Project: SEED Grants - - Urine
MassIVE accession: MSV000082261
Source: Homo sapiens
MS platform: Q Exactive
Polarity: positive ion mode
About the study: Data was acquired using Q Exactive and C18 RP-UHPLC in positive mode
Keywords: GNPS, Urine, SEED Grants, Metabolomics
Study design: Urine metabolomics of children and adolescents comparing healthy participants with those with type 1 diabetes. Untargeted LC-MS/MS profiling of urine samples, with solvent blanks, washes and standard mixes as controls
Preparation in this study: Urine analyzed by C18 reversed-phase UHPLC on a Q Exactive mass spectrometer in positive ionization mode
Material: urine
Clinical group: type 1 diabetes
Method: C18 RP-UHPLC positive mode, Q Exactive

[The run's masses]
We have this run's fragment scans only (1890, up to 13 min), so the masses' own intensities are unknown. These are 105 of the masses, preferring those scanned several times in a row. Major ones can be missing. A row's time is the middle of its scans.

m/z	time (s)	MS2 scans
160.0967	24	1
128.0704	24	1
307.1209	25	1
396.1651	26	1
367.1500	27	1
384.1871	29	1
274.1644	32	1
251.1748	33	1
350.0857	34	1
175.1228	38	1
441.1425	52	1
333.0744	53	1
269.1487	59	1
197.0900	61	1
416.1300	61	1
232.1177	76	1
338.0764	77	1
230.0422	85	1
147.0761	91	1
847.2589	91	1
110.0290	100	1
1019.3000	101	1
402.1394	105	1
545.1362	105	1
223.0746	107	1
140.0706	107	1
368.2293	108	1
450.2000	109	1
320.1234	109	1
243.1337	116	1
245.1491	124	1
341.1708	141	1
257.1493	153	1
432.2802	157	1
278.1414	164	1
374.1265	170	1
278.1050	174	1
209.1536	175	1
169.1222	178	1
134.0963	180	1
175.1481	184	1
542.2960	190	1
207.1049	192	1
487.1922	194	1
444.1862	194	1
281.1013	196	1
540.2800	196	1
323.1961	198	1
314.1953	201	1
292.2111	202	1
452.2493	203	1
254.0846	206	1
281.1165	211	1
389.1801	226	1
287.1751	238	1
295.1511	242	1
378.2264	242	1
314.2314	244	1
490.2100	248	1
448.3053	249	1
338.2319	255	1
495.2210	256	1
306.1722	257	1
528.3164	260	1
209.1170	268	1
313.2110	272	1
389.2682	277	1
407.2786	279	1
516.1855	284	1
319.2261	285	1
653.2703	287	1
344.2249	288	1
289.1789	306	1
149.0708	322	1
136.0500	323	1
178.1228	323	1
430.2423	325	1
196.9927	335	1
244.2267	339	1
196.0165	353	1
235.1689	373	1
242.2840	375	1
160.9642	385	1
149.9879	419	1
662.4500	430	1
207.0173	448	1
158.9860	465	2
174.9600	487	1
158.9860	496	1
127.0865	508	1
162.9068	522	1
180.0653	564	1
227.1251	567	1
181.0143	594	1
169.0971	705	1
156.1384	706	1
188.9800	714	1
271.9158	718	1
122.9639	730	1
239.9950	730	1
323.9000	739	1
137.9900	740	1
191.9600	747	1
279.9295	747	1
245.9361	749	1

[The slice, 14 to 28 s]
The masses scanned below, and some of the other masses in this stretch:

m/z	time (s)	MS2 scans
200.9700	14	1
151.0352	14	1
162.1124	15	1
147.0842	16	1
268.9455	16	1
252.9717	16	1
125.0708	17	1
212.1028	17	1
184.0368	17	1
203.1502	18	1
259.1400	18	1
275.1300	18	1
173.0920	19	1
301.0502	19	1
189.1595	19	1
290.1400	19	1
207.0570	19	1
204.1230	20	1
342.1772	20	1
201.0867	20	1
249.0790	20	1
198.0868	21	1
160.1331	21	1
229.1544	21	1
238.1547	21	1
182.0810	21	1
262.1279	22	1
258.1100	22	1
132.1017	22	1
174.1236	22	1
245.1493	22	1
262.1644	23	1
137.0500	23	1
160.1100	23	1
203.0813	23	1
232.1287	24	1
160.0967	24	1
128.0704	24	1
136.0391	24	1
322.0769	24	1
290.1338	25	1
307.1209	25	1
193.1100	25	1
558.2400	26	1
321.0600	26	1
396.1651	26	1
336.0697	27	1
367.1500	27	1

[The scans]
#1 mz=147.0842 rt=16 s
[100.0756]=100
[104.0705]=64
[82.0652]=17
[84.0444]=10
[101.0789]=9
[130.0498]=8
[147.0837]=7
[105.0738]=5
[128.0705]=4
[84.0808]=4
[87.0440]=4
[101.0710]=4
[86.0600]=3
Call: Likely formula C6H11NO3 ([M+H]+, ion C6H12NO3+). What was isolated is the M+1 isotope of that ion. Confidence 0.90.

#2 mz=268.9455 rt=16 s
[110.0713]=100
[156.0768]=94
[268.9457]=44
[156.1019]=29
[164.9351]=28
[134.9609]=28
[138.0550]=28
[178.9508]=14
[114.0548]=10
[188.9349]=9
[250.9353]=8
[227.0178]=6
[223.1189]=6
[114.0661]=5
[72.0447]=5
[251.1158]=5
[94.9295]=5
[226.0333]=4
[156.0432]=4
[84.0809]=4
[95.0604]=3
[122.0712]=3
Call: Not annotated.

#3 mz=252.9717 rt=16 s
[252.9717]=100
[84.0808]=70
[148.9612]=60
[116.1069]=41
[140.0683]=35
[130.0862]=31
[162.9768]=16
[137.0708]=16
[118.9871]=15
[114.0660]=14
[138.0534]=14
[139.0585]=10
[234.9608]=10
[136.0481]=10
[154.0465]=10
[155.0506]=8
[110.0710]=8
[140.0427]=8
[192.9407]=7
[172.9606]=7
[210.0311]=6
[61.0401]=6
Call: Mass differences fit H2O to 234.9608.

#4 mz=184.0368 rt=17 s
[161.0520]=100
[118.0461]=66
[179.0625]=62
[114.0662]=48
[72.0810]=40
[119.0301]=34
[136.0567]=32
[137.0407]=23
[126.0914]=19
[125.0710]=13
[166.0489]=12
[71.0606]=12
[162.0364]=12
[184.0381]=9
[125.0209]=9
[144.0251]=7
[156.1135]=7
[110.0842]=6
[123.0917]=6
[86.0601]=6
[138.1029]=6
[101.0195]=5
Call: Ion formula C6H11KNO3+; adduct and structure open. This ion alone may not settle the call. Much of the strong signal is not assigned to this ion.

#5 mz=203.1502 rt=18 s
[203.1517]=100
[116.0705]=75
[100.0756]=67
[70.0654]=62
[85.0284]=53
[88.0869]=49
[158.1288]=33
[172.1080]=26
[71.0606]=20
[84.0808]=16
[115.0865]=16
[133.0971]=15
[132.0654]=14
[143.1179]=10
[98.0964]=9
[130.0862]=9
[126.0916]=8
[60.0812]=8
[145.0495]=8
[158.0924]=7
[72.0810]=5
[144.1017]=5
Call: Fragments: 116.0705 C5H10NO2+, 70.0654 C4H8N+. C8H18N4O2, [M+H]+: N,N-dimethylarginine or an isomer (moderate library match). CN(C)C(=N)NCCCC(N)C(=O)O The spectrum does not separate it from Symmetric dimethylarginine (CN=C(NC)NCCCC(N)C(=O)O).

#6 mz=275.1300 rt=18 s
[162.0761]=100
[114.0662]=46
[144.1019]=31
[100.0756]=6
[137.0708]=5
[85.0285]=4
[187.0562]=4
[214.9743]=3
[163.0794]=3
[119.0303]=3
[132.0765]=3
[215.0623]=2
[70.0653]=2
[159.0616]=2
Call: Low-mass fragments fit 114.0662 C4H8N3O+.

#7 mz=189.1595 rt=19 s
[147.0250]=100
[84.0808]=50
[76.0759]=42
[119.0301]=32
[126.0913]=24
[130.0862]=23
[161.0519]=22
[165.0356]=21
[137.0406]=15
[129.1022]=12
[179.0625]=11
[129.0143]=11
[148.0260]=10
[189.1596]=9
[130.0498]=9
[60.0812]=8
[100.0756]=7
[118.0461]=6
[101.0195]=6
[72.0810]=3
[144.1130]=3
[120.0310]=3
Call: Mass differences fit C3H9N to 130.0862. Fragments: 126.0913 C7H12NO+, 84.0808 C5H10N+, 76.0759 C3H10NO+. Ion formula C9H21N2O2+; adduct and structure open. Much of the strong signal is not assigned to this ion.

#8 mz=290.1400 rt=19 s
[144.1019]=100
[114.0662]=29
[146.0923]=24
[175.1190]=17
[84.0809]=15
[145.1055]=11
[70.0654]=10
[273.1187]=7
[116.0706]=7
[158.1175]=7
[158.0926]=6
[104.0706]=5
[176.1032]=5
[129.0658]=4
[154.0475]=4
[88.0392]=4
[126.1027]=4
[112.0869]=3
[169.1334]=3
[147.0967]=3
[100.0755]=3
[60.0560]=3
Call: Low-mass fragments fit 158.1175 C8H16NO2+, 144.1019 C7H14NO2+, 116.0706 C5H10NO2+, 84.0809 C5H10N+, 70.0654 C4H8N+.

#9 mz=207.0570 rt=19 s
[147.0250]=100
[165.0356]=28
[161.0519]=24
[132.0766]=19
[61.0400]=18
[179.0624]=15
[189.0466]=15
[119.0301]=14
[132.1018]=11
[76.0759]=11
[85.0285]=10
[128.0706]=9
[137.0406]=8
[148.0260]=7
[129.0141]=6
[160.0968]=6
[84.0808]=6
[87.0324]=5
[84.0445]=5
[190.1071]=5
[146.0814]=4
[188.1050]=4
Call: Mass differences fit H2O to 189.0466, CO to 179.0624, CH2O2 to 161.0519. Low-mass fragments fit 128.0706 C6H10NO2+.

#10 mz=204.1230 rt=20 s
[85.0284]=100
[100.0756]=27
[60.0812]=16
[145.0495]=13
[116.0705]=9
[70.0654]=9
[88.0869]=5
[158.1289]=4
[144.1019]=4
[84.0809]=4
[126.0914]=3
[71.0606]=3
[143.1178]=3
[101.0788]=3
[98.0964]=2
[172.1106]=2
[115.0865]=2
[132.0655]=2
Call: Assigned ions: 100.0756 C5H10NO+, 85.0284 C4H5O2+. Ion formula C9H18NO4+; adduct and structure open. Confidence 1.00.

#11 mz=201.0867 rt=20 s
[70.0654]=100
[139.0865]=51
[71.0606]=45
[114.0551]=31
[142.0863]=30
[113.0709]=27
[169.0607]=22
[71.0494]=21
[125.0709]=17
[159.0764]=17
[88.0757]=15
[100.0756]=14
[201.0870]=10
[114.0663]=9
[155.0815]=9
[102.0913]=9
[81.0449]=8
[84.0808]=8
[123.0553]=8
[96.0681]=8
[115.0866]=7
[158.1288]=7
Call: Fragments: 139.0865 C7H11N2O+, 71.0606 C3H7N2+, 70.0654 C4H8N+. Ion formula C8H13N2O4+; adduct and structure open. Confidence 0.97.

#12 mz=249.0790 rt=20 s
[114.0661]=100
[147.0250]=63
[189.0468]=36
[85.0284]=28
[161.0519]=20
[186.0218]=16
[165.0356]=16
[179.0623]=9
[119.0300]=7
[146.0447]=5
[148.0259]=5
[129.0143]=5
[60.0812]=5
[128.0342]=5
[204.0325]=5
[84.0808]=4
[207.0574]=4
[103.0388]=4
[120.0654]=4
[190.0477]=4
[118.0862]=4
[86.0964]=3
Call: Low-mass fragments fit 85.0284 C4H5O2+. Often a marker: 85.0284 (the acylcarnitine marker); isomers are possible.

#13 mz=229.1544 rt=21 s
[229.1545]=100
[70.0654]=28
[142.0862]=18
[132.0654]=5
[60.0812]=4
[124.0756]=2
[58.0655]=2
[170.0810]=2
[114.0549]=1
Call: Assigned ions: 142.0862 C7H12NO2+, 132.0654 C5H10NO3+, 124.0756 C7H10NO+, 70.0654 C4H8N+, 60.0812 C3H10N+, 58.0655 C3H8N+. Ion formula C11H21N2O3+; adduct and structure open. Confidence 0.99.

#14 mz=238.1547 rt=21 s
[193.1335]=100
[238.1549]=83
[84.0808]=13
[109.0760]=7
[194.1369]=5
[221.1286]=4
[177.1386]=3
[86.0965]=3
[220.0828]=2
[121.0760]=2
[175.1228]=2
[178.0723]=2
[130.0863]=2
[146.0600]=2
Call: Fragments: 193.1335 C11H17N2O+, 109.0760 C6H9N2+, 84.0808 C5H10N+. Likely formula C12H19N3O2 ([M+H]+, ion C12H20N3O2+). Confidence 0.86.

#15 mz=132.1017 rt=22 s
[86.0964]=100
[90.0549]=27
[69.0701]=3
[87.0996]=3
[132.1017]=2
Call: Assigned ions: 90.0549 C3H8NO2+, 86.0964 C5H12N+. Likely formula C6H13NO2 ([M+H]+, ion C6H14NO2+). Confidence 0.98. Class: Carboxylic acids and derivatives.
Chance of each structure for C6H13NO2 [M+H]+:
Leucine, CC(C)CC(N)C(=O)O: 0.41
Isoleucine, CCC(C)C(N)C(=O)O: 0.06
other: 0.53

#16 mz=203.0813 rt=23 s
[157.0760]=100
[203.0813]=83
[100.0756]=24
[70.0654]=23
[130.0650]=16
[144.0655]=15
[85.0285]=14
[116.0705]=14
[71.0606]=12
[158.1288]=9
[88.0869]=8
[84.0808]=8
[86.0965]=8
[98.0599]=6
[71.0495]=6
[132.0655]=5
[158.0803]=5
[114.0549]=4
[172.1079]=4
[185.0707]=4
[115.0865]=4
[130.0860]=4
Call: Assigned product ions: 157.0760 C10H9N2+, 130.0650 C9H8N+, 85.0285 C4H5O2+, 71.0606 C3H7N2+. Ion formula C11H11N2O2+; adduct and structure open. Confidence 0.99.

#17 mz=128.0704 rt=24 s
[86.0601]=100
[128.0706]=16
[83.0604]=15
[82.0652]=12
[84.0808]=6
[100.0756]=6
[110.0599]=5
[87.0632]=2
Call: Assigned ions: 100.0756 C5H10NO+, 86.0601 C4H8NO+, 82.0652 C5H8N+. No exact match. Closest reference: 5-aminolevulinic acid, NCC(=O)CCC(=O)O ([M+H-H2O]+ 114.0550), shifted by +14.0157 (+CH2). 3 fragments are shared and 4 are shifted. That gives C6H10NO2+. Treat the relationship as a lead only.

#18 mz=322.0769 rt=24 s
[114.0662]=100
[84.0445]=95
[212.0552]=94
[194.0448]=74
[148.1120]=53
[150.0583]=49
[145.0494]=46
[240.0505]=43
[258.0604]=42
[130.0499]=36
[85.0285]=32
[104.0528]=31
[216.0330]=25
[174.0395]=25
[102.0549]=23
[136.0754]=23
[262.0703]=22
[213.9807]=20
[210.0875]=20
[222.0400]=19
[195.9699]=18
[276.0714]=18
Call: Mass differences fit CH2O2 to 276.0714, CH2O2 + H2O to 258.0604. Peaks explained: 212.0552 C9H10NO5+, 194.0448 C9H8NO4+, 84.0445 C4H6NO+. Best ion formula, uncertain: C11H16NO10+. Confidence 0.74.
Chance of each structure for C11H15NO10 [M+H]+:
O=C(O)CCC(NC(=O)C(O)(CC(=O)O)CC(=O)O)C(=O)O: 0.06
NC(CCC(=O)OC(CC(=O)O)(CC(=O)O)C(=O)O)C(=O)O: 0.06
NC(CCC(=O)O)C(=O)OC(CC(=O)O)(CC(=O)O)C(=O)O: 0.05
NC(CCC(=O)OC(=O)CC(O)(CC(=O)O)C(=O)O)C(=O)O: 0.04
other: 0.79

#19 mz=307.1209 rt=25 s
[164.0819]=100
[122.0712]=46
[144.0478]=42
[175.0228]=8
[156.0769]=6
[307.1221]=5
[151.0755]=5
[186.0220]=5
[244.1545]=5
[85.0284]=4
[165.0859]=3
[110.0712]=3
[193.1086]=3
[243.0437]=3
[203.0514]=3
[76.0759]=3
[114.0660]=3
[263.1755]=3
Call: Assigned ions: 164.0819 C8H10N3O+, 156.0769 C6H10N3O2+, 151.0755 C9H11O2+, 144.0478 C6H10NOS+, 122.0712 C6H8N3+, 85.0284 C4H5O2+. Likely formula C14H19N4O2S ([M]+, ion C14H19N4O2S+). Confidence 0.95. Class: Diazines.
Chance of each structure for C14H19N4O2S [M]+:
CC(=O)Nc1nc(C)ncc1C[n+]1csc(CCO)c1C (in silico): 0.20
CC(=O)OCCc1sc[n+](Cc2cnc(C)nc2N)c1C: 0.09
CC(=O)Nc1ccc(C[n+]2csc(CCO)c2C)c(N)n1: 0.03
other: 0.68

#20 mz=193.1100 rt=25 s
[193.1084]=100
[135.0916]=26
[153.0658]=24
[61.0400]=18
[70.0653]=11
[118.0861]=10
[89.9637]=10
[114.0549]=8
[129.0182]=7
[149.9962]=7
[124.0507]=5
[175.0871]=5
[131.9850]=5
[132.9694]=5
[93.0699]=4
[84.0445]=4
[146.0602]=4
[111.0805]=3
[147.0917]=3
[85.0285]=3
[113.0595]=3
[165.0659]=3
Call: Low-mass fragments fit 147.0917 C9H11N2+, 135.0916 C8H11N2+, 114.0549 C5H8NO2+, 84.0445 C4H6NO+, 70.0653 C4H8N+. Often a marker: 84.0445 (glutamate or glutamine fragment), 70.0653 (proline immonium); isomers are possible.

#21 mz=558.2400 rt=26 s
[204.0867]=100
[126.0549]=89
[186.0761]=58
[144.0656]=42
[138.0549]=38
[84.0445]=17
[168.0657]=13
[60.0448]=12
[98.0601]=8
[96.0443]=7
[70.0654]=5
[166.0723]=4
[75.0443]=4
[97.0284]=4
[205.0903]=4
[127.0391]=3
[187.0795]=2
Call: Peaks explained: 204.0867 C8H14NO5+, 186.0761 C8H12NO4+, 144.0656 C6H10NO3+, 138.0549 C7H8NO2+, 126.0549 C6H8NO2+, 84.0445 C4H6NO+. Ion formula C22H40NO15+; adduct and structure open. Confidence 0.99. Class: Organooxygen compounds.

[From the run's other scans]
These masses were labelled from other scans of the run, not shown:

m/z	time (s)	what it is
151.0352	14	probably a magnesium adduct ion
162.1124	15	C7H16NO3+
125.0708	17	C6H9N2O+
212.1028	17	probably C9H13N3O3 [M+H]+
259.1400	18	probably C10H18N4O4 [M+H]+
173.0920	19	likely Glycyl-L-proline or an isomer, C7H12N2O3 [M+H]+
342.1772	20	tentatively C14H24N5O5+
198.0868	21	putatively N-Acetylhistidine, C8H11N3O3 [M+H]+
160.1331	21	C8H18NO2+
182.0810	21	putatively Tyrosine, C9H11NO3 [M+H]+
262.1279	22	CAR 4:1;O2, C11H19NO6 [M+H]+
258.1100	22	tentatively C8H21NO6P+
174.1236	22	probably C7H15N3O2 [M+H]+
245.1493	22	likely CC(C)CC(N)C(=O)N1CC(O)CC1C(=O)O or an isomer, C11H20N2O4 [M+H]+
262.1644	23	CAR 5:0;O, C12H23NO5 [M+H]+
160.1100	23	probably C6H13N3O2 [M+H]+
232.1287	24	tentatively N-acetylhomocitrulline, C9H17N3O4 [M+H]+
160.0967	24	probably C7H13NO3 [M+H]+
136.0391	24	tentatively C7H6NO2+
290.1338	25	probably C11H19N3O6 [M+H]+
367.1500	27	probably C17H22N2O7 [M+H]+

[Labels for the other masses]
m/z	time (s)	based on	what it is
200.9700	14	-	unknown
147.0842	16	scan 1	perhaps an isotope peak of C6H12NO3+
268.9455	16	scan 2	unknown
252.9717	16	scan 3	unknown
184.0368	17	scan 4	probably C6H11KNO3+ (the spectrum may be mixed)
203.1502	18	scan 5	tentatively N,N-dimethylarginine or an isomer, C8H18N4O2 [M+H]+
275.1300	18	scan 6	unknown
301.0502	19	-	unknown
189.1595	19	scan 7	probably C9H21N2O2+ (the spectrum may be mixed)
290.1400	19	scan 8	unknown
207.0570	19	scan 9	unknown
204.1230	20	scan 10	C9H18NO4+
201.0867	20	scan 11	C8H13N2O4+
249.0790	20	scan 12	unknown
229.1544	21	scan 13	C11H21N2O3+
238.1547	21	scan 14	probably C12H19N3O2 [M+H]+
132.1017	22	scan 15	probably C6H13NO2 [M+H]+
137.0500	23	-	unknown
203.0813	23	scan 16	C11H11N2O2+
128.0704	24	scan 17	C6H10NO2+
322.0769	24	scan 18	tentatively C11H16NO10+
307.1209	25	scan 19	probably C14H19N4O2S [M]+
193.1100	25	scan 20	unknown
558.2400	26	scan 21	C22H40NO15+
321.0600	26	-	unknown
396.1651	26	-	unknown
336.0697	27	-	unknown